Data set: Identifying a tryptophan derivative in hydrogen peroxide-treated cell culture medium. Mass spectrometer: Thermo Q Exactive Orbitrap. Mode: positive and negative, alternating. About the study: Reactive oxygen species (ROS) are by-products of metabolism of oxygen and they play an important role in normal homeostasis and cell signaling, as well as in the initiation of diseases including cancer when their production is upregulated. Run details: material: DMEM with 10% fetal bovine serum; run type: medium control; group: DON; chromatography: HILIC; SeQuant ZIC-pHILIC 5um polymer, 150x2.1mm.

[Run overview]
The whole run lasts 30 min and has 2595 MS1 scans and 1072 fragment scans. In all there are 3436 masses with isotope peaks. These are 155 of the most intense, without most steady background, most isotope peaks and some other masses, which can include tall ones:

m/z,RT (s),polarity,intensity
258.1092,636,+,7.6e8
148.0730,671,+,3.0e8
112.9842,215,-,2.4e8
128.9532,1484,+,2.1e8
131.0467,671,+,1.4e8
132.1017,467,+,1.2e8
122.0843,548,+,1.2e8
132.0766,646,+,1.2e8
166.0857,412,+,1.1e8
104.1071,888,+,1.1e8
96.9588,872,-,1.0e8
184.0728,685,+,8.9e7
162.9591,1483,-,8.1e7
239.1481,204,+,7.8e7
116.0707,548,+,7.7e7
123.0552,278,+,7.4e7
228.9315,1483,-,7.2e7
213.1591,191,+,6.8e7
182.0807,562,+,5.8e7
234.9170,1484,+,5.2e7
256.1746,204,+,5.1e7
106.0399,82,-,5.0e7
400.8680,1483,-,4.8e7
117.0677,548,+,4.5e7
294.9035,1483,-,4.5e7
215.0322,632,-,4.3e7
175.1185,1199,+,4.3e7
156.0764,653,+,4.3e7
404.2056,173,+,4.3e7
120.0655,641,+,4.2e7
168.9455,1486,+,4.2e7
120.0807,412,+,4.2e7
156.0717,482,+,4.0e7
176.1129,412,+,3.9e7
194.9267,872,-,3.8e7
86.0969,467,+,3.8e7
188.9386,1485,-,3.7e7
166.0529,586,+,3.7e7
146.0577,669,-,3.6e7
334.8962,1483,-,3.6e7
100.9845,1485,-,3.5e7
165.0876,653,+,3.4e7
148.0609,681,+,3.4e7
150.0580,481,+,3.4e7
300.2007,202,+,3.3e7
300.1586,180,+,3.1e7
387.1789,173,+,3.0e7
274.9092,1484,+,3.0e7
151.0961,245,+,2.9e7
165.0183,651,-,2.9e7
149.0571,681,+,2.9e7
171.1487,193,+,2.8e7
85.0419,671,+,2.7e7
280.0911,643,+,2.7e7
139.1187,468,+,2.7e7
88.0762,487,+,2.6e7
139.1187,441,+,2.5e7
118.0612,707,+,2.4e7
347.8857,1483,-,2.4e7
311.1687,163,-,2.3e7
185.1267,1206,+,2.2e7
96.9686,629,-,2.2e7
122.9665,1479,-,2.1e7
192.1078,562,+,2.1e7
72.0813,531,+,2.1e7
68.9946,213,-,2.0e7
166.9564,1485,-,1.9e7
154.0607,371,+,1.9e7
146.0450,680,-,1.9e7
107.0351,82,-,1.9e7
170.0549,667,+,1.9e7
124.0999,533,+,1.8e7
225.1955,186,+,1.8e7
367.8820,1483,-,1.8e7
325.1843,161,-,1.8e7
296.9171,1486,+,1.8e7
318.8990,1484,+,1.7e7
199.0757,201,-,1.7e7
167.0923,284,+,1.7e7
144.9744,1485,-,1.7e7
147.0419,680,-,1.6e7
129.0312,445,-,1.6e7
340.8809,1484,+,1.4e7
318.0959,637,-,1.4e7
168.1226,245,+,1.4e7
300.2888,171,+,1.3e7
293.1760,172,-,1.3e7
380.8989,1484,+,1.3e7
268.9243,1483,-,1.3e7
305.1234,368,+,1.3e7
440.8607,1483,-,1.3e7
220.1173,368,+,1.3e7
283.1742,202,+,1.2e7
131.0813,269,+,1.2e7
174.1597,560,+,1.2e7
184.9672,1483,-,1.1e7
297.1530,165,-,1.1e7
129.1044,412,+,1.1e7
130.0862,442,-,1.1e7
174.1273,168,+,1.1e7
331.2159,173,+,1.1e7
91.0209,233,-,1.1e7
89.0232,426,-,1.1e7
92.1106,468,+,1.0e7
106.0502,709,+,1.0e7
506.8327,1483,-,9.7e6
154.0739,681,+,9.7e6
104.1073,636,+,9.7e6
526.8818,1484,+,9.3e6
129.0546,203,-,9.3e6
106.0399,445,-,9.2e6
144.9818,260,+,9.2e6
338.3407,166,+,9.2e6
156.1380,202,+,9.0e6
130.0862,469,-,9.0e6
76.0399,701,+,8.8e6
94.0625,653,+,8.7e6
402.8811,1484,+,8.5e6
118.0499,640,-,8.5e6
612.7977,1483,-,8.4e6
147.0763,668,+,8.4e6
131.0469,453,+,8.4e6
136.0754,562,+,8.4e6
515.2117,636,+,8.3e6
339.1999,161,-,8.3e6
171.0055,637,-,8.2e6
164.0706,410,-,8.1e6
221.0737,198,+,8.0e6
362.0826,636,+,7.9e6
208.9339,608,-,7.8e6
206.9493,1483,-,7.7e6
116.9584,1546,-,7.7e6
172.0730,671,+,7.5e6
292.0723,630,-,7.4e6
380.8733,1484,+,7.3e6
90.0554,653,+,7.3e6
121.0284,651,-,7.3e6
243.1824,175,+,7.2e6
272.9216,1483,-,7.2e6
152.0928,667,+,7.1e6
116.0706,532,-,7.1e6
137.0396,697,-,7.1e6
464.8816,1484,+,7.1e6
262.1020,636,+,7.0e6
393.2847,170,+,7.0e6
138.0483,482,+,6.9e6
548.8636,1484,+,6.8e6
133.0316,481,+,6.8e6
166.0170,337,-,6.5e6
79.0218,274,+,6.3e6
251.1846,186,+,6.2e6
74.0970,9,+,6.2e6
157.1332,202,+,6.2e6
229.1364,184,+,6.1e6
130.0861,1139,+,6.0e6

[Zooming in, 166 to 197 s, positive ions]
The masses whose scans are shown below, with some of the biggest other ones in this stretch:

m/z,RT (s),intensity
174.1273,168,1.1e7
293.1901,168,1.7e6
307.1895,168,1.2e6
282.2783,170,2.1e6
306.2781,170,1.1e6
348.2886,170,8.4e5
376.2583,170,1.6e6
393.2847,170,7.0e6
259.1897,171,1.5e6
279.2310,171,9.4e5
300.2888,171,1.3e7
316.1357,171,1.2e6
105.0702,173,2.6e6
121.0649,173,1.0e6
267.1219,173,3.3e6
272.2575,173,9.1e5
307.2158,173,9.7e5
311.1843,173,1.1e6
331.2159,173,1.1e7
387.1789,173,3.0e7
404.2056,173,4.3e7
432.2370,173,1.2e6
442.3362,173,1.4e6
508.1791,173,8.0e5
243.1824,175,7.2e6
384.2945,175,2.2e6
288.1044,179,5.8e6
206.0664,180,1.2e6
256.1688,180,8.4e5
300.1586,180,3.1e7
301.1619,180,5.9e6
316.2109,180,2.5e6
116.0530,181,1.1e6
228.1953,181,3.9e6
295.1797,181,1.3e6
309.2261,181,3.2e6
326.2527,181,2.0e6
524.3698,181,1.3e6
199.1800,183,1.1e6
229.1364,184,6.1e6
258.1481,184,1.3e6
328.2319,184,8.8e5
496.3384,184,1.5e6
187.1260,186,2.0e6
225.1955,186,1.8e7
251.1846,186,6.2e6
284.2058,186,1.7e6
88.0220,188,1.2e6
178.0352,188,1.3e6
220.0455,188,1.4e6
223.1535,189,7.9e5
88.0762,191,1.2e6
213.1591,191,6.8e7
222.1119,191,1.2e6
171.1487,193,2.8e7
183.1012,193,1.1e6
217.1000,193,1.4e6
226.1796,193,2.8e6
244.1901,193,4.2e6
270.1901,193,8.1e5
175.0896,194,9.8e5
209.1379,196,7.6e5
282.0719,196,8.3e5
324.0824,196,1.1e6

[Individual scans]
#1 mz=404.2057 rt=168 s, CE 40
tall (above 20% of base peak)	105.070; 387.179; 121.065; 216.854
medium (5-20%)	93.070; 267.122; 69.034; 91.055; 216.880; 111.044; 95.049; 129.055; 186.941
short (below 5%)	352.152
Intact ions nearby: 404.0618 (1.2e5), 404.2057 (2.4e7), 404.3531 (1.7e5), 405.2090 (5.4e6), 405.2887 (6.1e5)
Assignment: Ion C22H30NO6+, likely [M+NH4]+ of C22H26O6; structure open. Estimated probability 0.95.
Ranked candidates for C22H26O6 [M+NH4]+: Cc1ccc(C2OC3COC(c4ccc(C)cc4)OC3C(C(O)CO)O2)cc1 (0.47); Cc1cccc(C2OC3COC(c4cccc(C)c4)OC3C(C(O)CO)O2)c1 (0.06); Cc1ccccc1C1OC2COC(c3ccccc3C)OC2C(C(O)CO)O1 (0.05); Cc1ccc(C2OCC(C3OC(c4ccc(C)cc4)OC3C(O)CO)O2)cc1 (0.04); none of these (0.38)
Peaks: 129.055 C6H9O3+; 121.065 C8H9O+; 111.044 C6H7O2+; 105.070 C8H9+; 95.049 C6H7O+; 93.070 C7H9+; 91.055 C7H7+; 69.034 C4H5O+

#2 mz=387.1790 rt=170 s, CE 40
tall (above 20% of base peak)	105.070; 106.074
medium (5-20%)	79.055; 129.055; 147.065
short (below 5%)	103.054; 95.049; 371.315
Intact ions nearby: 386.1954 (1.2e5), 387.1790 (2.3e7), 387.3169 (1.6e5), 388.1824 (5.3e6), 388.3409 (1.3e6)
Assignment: Appears at about the same time as scan 1, and the two masses fit one molecule, C22H26O6, as [M+NH4]+ there and [M+H]+ here. So this ion is probably C22H27O6+.
Ranked candidates for C22H26O6 [M+H]+: Cc1ccc(C2OC3COC(c4ccc(C)cc4)OC3C(C(O)CO)O2)cc1 (0.38); none of these (0.62)
Peaks: 147.065 C6H11O4+; 129.055 C6H9O3+; 105.070 C8H9+; 103.054 C8H7+; 95.049 C6H7O+; 79.055 C6H7+

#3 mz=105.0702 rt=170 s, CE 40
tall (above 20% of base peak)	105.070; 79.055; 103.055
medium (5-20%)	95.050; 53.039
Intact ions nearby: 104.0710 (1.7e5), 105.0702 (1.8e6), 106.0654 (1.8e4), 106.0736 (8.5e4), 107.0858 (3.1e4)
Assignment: Comes out with scan 1, whose fragments include this mass, so it may be a piece broken off in the ion source. Without that clue: The ion is C8H9+. Estimated probability 1.00.
Peaks: 105.070 C8H9+ precursor; 79.055 C6H7+ loss of C2H2; 53.039 C4H5+ loss of C4H4

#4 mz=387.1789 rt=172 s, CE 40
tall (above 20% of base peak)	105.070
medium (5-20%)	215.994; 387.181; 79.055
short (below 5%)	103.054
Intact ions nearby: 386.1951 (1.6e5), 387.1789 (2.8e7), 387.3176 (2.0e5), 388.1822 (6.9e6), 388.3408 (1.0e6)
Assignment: Appears at about the same time as scan 1, and together they fit one molecule, C22H26O6, as [M+NH4]+ there and [M+H]+ here. Tentatively Cc1ccc(C2OC3COC(c4ccc(C)cc4)OC3C(C(O)CO)O2)cc1 (C22H26O6, [M+H]+). Estimated probability 0.57.
Ranked candidates for C22H26O6 [M+H]+: Cc1ccc(C2OC3COC(c4ccc(C)cc4)OC3C(C(O)CO)O2)cc1 (0.57); none of these (0.43)
Peaks: 387.181 C22H27O6+ precursor; 105.070 C8H9+; 103.054 C8H7+; 79.055 C6H7+

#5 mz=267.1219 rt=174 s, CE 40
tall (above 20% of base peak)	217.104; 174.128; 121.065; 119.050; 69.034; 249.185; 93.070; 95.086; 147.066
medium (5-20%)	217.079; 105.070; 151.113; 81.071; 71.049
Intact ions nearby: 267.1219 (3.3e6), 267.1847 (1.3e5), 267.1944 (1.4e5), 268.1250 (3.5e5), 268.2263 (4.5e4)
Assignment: The ion is C14H19O5+. A better scan would help confirm this. Estimated probability 0.98.
Peaks: 151.113 C10H15O+; 147.066 C6H11O4+; 121.065 C8H9O+; 119.050 C8H7O+; 105.070 C8H9+; 95.086 C7H11+; 93.070 C7H9+; 81.071 C6H9+; 71.049 C4H7O+; 69.034 C4H5O+

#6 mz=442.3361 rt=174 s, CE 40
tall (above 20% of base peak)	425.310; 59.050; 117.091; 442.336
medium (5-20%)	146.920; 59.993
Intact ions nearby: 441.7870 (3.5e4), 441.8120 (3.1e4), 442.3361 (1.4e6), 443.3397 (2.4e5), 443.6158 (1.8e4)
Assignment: Best ion formula, uncertain: C21H48NO8+. Estimated probability 0.54.
Peaks: 442.336 C21H48NO8+ precursor; 117.091 C6H13O2+; 59.050 C3H7O+

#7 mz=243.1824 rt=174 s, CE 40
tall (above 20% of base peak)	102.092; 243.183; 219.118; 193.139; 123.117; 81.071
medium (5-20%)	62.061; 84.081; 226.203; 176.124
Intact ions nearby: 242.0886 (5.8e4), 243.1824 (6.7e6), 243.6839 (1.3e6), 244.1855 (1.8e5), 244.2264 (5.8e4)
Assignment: Likely multiply charged ion. Another ion of the same compound would help confirm this. Estimated probability 0.90.

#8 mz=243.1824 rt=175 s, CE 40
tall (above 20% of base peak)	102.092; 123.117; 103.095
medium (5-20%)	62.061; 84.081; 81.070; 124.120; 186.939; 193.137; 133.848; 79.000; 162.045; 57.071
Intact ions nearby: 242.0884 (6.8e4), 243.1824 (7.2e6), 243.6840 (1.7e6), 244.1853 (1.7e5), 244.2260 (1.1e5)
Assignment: Likely multiply charged ion. Another ion of the same compound would help confirm this. Estimated probability 0.90.

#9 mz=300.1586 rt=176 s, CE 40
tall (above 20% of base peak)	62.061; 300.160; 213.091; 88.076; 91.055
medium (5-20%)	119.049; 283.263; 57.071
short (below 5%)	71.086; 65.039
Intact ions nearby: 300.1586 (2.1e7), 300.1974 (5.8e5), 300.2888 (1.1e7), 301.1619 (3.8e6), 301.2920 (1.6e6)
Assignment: Best ion formula, uncertain: C18H22NO3+. Estimated probability 0.77.
Peaks: 300.160 C18H22NO3+ precursor; 119.049 C8H7O+; 91.055 C7H7+; 88.076 C4H10NO+; 71.086 C5H11+; 65.039 C5H5+; 62.061 C2H8NO+; 57.071 C4H9+

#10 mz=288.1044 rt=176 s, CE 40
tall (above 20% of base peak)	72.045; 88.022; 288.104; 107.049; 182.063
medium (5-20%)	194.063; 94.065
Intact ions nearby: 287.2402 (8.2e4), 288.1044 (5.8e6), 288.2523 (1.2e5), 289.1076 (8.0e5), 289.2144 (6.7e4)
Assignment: Ion C16H18NO2S+, likely [M+H]+ of C16H17NO2S; structure open. Estimated probability 0.79. Class: Benzene and substituted derivatives.
Ranked candidates for C16H17NO2S [M+H]+: CN(C)C(=S)Oc1ccc(Cc2ccccc2O)cc1 (in silico) (0.20); none of these (0.80)
Peaks: 288.104 C16H18NO2S+ precursor; 194.063 C10H12NOS+ loss of C6H6O; 107.049 C7H7O+; 94.065 C6H8N+; 88.022 C3H6NS+; 72.045 C3H6NO+

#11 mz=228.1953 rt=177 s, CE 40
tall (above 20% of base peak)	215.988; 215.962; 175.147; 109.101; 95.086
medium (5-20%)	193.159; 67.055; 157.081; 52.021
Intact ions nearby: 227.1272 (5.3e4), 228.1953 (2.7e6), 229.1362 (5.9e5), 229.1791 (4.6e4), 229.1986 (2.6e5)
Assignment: Best ion formula, uncertain: C13H26NO2+. Much of the strong signal is not assigned to this ion.

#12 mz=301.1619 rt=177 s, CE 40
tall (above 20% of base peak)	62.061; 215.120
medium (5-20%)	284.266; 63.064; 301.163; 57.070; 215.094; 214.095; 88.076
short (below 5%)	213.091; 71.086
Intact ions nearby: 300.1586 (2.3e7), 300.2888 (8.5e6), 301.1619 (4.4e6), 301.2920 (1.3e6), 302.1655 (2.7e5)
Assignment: Best ion formula, uncertain: C18H22NO3+. The selected precursor is its M+1 isotope peak. Estimated probability 0.76.

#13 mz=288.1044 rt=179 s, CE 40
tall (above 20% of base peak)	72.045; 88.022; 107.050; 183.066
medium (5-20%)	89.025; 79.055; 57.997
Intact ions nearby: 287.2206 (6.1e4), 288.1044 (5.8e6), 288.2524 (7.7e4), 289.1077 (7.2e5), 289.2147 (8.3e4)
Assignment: Ion C16H18NO2S+, likely [M+H]+ of C16H17NO2S; structure open. Estimated probability 0.75.
Ranked candidates for C16H17NO2S [M+H]+: CN(C)C(=S)Oc1ccc(Cc2ccccc2O)cc1 (in silico) (0.20); none of these (0.80)
Peaks: 107.050 C7H7O+; 88.022 C3H6NS+; 79.055 C6H7+; 72.045 C3H6NO+

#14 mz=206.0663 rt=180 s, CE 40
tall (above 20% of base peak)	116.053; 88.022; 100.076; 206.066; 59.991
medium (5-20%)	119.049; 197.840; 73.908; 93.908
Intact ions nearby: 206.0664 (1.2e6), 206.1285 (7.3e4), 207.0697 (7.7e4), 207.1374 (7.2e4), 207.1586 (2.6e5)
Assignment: Ion C8H16NOS2+, likely [M+H]+ of C8H15NOS2; structure open. Estimated probability 0.94.
Ranked candidates for C8H15NOS2 [M+H]+: oxiran-2-ylmethyl N,N-diethylcarbamodithioate, CCN(CC)C(=S)SCC1CO1 (0.17); 2-oxopropyl N,N-diethylcarbamodithioate, CCN(CC)C(=S)SCC(C)=O (0.09); none of these (0.74)
Peaks: 206.066 C8H16NOS2+ precursor; 116.053 C5H10NS+ loss of C3H6OS; 100.076 C5H10NO+; 88.022 C3H6NS+; 59.991 CH2NS+

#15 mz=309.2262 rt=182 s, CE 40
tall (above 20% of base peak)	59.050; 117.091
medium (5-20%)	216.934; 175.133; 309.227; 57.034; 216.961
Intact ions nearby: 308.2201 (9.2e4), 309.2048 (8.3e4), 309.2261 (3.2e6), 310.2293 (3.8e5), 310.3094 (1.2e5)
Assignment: Ion C15H33O6+, likely [M+H]+ of C15H32O6; structure open. Estimated probability 0.98. Class: Organooxygen compounds.
Ranked candidates for C15H32O6 [M+H]+: PPG (5), CC(O)COC(C)COC(C)COC(C)COC(C)CO (0.28); CC(O)COCC(C)OC(C)COCC(C)OC(C)CO (0.08); CC(O)COC(C)COCC(C)OCC(C)OCC(C)O (0.04); OCCCOCCCOCCCOCCCOCCCO (0.03); none of these (0.57)
Peaks: 309.227 C15H33O6+ precursor; 175.133 C9H19O3+; 117.091 C6H13O2+; 59.050 C3H7O+; 57.034 C3H5O+

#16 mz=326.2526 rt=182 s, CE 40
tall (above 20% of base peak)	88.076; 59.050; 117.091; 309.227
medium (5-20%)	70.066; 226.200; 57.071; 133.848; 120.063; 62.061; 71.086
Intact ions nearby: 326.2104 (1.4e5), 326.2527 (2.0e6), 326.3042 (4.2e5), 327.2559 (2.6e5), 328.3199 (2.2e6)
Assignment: Appears at about the same time as scan 15, and together they fit one molecule, C15H32O6, as [M+H]+ there and [M+NH4]+ here. That would make the ion C15H36NO6+.
Peaks: 309.227 C15H33O6+ loss of NH3; 117.091 C6H13O2+; 71.086 C5H11+; 59.050 C3H7O+; 57.071 C4H9+

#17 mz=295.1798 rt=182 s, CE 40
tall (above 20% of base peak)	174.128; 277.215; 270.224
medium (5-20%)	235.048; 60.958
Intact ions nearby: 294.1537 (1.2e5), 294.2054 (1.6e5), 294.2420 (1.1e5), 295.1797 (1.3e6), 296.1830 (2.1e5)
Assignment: Best ion formula, uncertain: C19H23N2O+. Estimated probability 0.71.
Ranked candidates for C19H22N2O [M+H]+: N-(1-benzylpiperidin-4-yl)benzamide, O=C(NC1CCN(Cc2ccccc2)CC1)c1ccccc1 (0.12); none of these (0.88)
Peaks: 174.128 C12H16N+

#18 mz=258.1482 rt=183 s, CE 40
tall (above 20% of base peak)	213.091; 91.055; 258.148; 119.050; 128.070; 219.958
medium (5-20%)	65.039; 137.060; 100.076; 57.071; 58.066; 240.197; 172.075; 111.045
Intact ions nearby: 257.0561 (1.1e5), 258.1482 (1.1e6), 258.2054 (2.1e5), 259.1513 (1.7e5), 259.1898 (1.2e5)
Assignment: Mass differences fit C2H7N to 213.091.

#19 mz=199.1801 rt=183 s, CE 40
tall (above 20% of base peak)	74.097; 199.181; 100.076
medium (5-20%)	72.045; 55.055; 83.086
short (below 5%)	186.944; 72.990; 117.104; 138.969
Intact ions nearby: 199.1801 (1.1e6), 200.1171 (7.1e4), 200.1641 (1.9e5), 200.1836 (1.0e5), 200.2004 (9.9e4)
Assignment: Ion C11H23N2O+, likely [M+H]+ of C11H22N2O; structure open. Estimated probability 0.95. Class: Organic carbonic acids and derivatives.
Ranked candidates for C11H22N2O [M+H]+: 3-cyclohexyl-1,1-diethylurea, CCN(CC)C(=O)NC1CCCCC1 (0.20); none of these (0.80)
Peaks: 199.181 C11H23N2O+ precursor; 100.076 C5H10NO+ loss of C6H13N; 83.086 C6H11+; 74.097 C4H12N+; 72.045 C3H6NO+; 55.055 C4H7+

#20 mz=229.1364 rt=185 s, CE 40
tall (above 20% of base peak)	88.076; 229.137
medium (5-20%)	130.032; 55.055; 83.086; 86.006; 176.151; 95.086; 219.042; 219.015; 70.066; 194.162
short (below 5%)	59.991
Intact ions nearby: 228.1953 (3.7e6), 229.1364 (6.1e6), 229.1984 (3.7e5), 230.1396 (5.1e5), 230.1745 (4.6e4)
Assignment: The ion is C11H21N2OS+. Estimated probability 1.00. Class: Oxazinanes.
Peaks: 229.137 C11H21N2OS+ precursor; 130.032 C5H8NOS+ loss of C6H13N; 95.086 C7H11+; 88.076 C4H10NO+; 86.006 C3H4NS+; 83.086 C6H11+; 70.066 C4H8N+; 59.991 CH2NS+; 55.055 C4H7+

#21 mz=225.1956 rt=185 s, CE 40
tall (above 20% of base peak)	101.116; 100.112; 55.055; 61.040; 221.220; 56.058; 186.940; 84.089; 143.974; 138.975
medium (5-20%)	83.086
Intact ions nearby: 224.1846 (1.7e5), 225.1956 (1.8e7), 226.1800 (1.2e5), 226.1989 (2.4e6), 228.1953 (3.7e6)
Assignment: Tentatively Dicyclohexylurea, O=C(NC1CCCCC1)NC1CCCCC1 (C13H24N2O, [M+H]+). Much of the strong signal is not assigned to this ion.

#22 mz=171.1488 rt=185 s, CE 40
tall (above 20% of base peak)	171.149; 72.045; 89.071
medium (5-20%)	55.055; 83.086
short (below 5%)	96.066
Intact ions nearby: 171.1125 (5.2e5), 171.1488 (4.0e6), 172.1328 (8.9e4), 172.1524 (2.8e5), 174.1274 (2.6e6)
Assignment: Ion C9H19N2O+, likely [M+H]+ of C9H18N2O; structure open. Estimated probability 0.90.
Ranked candidates for C9H18N2O [M+H]+: 3-Cyclohexyl-1,1-dimethylurea, CN(C)C(=O)NC1CCCCC1 (0.19); none of these (0.81)
Peaks: 171.149 C9H19N2O+ precursor; 89.071 C3H9N2O+ loss of C6H10; 83.086 C6H11+ loss of C3H8N2O; 72.045 C3H6NO+ loss of C6H13N; 55.055 C4H7+

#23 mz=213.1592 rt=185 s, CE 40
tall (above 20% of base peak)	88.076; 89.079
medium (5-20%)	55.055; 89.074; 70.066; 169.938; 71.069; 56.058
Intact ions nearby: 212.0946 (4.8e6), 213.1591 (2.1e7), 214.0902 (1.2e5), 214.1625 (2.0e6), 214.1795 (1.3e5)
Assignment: Ion C11H21N2O2+, likely [M+H]+ of C11H20N2O2; structure open. Estimated probability 0.74.
Ranked candidates for C11H20N2O2 [M+H]+: N-cyclohexylmorpholine-4-carboxamide, O=C(NC1CCCCC1)N1CCOCC1 (0.17); none of these (0.83)
Peaks: 88.076 C4H10NO+; 70.066 C4H8N+; 55.055 C4H7+

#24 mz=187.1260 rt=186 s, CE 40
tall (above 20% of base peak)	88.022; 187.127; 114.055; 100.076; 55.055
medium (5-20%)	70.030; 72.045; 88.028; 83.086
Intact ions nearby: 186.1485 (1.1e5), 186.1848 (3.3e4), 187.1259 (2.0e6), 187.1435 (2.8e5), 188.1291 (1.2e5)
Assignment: Tentatively 3-cyclohexyl-1,1-dimethylthiourea, CN(C)C(=S)NC1CCCCC1 (C9H18N2S, [M+H]+). This spectrum alone may not be enough to confirm it. Estimated probability 0.51.
Ranked candidates for C9H18N2S [M+H]+: 3-cyclohexyl-1,1-dimethylthiourea, CN(C)C(=S)NC1CCCCC1 (0.51); none of these (0.49)
Peaks: 187.127 C9H19N2S+ precursor; 88.022 C3H6NS+ loss of C6H13N; 83.086 C6H11+; 55.055 C4H7+

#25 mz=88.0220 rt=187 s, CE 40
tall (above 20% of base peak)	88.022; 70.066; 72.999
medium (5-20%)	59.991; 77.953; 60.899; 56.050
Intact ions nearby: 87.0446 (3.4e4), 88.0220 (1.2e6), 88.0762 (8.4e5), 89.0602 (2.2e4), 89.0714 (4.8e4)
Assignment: Appears at about the same time as scan 24, whose fragments include this mass, so it may be a piece broken off in the ion source. Without that clue: Best ion formula, uncertain: C3H6NS+. Estimated probability 0.54.
Ranked candidates for C3H5NS [M+H]+: Ethyl isothiocyanate, CCN=C=S (0.07); 2-methyliminoethanethial, CN=CC=S (0.05); 2-(methylamino)ethynethiol, CNC#CS (0.03); 1-thionitrosoprop-1-ene, CC=CN=S (0.03); none of these (0.82)
Peaks: 88.022 C3H6NS+ precursor; 59.991 CH2NS+ loss of C2H4; 56.050 C3H6N+ loss of S

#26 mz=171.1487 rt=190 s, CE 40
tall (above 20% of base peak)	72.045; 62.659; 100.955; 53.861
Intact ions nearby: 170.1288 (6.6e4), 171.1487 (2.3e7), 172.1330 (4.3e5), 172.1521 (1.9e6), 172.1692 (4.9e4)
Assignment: Best ion formula, uncertain: C9H19N2O+. A better scan would help confirm this. Much of the strong signal is not assigned to this ion.

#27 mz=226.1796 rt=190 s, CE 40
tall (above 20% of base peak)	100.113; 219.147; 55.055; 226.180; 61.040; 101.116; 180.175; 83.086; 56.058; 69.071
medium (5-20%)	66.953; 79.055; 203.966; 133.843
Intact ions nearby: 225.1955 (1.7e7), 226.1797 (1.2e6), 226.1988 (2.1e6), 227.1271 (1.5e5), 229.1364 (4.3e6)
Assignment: Best ion formula, uncertain: C13H24NO2+. Estimated probability 0.79. The spectrum may be mixed.
Peaks: 226.180 C13H24NO2+ precursor; 180.175 C12H22N+ loss of CH2O2; 100.113 C6H14N+; 83.086 C6H11+; 79.055 C6H7+; 69.071 C5H9+; 55.055 C4H7+

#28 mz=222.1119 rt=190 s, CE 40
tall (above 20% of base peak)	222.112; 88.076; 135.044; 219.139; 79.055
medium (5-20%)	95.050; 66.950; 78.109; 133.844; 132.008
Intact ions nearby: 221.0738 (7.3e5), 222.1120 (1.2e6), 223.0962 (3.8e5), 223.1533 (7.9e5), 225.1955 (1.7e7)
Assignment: Ion C12H16NO3+, likely [M+H]+ of C12H15NO3; structure open. Estimated probability 0.93.
Ranked candidates for C12H15NO3 [M+H]+: 2-morpholin-4-yl-2-phenylacetic acid, O=C(O)C(c1ccccc1)N1CCOCC1 (0.30); none of these (0.70)
Peaks: 222.112 C12H16NO3+ precursor; 135.044 C8H7O2+ loss of C4H9NO; 95.050 C6H7O+; 88.076 C4H10NO+; 79.055 C6H7+

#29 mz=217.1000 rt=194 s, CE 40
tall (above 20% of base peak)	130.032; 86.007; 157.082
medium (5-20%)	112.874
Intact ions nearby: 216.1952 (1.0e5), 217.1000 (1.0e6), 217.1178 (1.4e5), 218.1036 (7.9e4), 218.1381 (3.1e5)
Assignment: Tentatively dimorpholin-4-ylmethanethione, S=C(N1CCOCC1)N1CCOCC1 (C9H16N2O2S, [M+H]+). Estimated probability 0.64. Class: Oxazinanes.
Ranked candidates for C9H16N2O2S [M+H]+: dimorpholin-4-ylmethanethione, S=C(N1CCOCC1)N1CCOCC1 (0.64); none of these (0.36)
Peaks: 130.032 C5H8NOS+ loss of C4H9NO; 86.007 C3H4NS+

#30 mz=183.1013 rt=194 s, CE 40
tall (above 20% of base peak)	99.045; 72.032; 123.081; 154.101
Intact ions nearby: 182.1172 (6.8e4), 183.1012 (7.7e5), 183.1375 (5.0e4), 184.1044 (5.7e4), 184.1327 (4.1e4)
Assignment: The ion is C10H15O3+. Estimated probability 0.93.
Peaks: 123.081 C8H11O+ loss of C2H4O2; 99.045 C5H7O2+ loss of C5H8O

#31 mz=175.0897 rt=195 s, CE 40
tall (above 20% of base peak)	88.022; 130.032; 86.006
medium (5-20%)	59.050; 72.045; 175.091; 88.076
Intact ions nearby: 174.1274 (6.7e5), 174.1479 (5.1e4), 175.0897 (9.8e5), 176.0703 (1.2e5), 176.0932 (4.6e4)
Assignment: Tentatively N,N-dimethylmorpholine-4-carbothioamide, CN(C)C(=S)N1CCOCC1 (C7H14N2OS, [M+H]+). Estimated probability 0.57.
Ranked candidates for C7H14N2OS [M+H]+: N,N-dimethylmorpholine-4-carbothioamide, CN(C)C(=S)N1CCOCC1 (0.57); none of these (0.43)
Peaks: 175.091 C7H15N2OS+ precursor; 130.032 C5H8NOS+ loss of C2H7N; 88.076 C4H10NO+ loss of C3H5NS; 88.022 C3H6NS+ loss of C4H9NO; 86.006 C3H4NS+ loss of C4H11NO; 72.045 C3H6NO+; 59.050 C3H7O+

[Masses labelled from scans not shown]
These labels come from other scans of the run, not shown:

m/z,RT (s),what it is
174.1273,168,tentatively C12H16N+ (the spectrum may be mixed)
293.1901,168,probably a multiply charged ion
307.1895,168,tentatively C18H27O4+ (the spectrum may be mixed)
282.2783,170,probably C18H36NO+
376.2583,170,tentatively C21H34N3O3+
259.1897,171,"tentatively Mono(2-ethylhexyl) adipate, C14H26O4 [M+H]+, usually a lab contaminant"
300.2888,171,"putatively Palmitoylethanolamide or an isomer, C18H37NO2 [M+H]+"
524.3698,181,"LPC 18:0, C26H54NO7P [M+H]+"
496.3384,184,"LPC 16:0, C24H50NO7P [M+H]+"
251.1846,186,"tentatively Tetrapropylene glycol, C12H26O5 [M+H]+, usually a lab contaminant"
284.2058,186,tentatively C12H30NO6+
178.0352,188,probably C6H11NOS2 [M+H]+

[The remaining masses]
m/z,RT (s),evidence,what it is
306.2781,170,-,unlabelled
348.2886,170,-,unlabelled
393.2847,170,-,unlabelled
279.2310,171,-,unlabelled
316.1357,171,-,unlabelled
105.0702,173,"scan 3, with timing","C8H9+, probably an in-source fragment of the molecule that gives 387.1789 (C22H26O6)"
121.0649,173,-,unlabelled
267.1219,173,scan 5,probably C14H19O5+
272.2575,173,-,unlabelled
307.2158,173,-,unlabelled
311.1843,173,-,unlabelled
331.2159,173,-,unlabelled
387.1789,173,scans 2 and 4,"tentatively Cc1ccc(C2OC3COC(c4ccc(C)cc4)OC3C(C(O)CO)O2)cc1, C22H26O6 [M+H]+"
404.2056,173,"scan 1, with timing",probably [M+NH4]+ of the molecule that gives 387.1789 (C22H26O6)
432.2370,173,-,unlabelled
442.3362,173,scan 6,tentatively C21H48NO8+
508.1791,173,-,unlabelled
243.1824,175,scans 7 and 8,probably a multiply charged ion
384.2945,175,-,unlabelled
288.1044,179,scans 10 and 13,probably C16H17NO2S [M+H]+
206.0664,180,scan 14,probably C8H15NOS2 [M+H]+
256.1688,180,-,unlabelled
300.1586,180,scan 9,tentatively C18H22NO3+
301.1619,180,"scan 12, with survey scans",probably an isotope peak of 300.1586
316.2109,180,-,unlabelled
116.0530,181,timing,probably an in-source fragment of the molecule that gives 206.0664 (C8H15NOS2)
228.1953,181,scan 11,tentatively C13H26NO2+ (the spectrum may be mixed)
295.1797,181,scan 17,tentatively C19H23N2O+
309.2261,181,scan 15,probably C15H32O6 [M+H]+
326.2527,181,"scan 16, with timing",probably [M+NH4]+ of the molecule that gives 309.2261 (C15H32O6)
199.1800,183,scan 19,probably C11H22N2O [M+H]+
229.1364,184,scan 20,C11H21N2OS+
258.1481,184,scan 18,unlabelled
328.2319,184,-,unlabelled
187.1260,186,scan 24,"tentatively 3-cyclohexyl-1,1-dimethylthiourea, C9H18N2S [M+H]+"
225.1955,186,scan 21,"tentatively Dicyclohexylurea, C13H24N2O [M+H]+ (the spectrum may be mixed), usually a lab contaminant"
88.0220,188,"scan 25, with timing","C3H6NS+, probably an in-source fragment of the molecule that gives 187.1260 (tentatively 3-cyclohexyl-1,1-dimethylthiourea)"
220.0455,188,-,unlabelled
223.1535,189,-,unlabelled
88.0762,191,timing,probably an in-source fragment of the molecule that gives 213.1591 (C11H20N2O2)
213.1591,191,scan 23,probably C11H20N2O2 [M+H]+
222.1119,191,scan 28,probably C12H15NO3 [M+H]+
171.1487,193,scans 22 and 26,probably C9H18N2O [M+H]+
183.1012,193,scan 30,C10H15O3+
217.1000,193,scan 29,"tentatively dimorpholin-4-ylmethanethione, C9H16N2O2S [M+H]+"
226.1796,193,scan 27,tentatively C13H24NO2+ (the spectrum may be mixed)
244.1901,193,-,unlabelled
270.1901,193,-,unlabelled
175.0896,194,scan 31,"tentatively N,N-dimethylmorpholine-4-carbothioamide, C7H14N2OS [M+H]+"
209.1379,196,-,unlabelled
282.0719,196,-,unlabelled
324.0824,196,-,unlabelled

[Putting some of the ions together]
- At 173 s, 3 masses probably come from one molecule, tentatively Cc1ccc(C2OC3COC(c4ccc(C)cc4)OC3C(C(O)CO)O2)cc1 (C22H26O6): 387.1789 [M+H]+, 404.2056 [M+NH4]+ and 105.0702 fragment.
- At 180 s, 2 masses probably come from one molecule, C8H15NOS2: 206.0664 [M+H]+ and 116.0530 fragment.
- At 181 s, 2 masses probably come from one molecule, C15H32O6: 309.2261 [M+H]+ and 326.2527 [M+NH4]+.
- At 186 s, 2 masses probably come from one molecule, tentatively 3-cyclohexyl-1,1-dimethylthiourea (C9H18N2S): 187.1260 [M+H]+ and 88.0220 fragment.
- At 191 s, 2 masses probably come from one molecule, C11H20N2O2: 213.1591 [M+H]+ and 88.0762 fragment.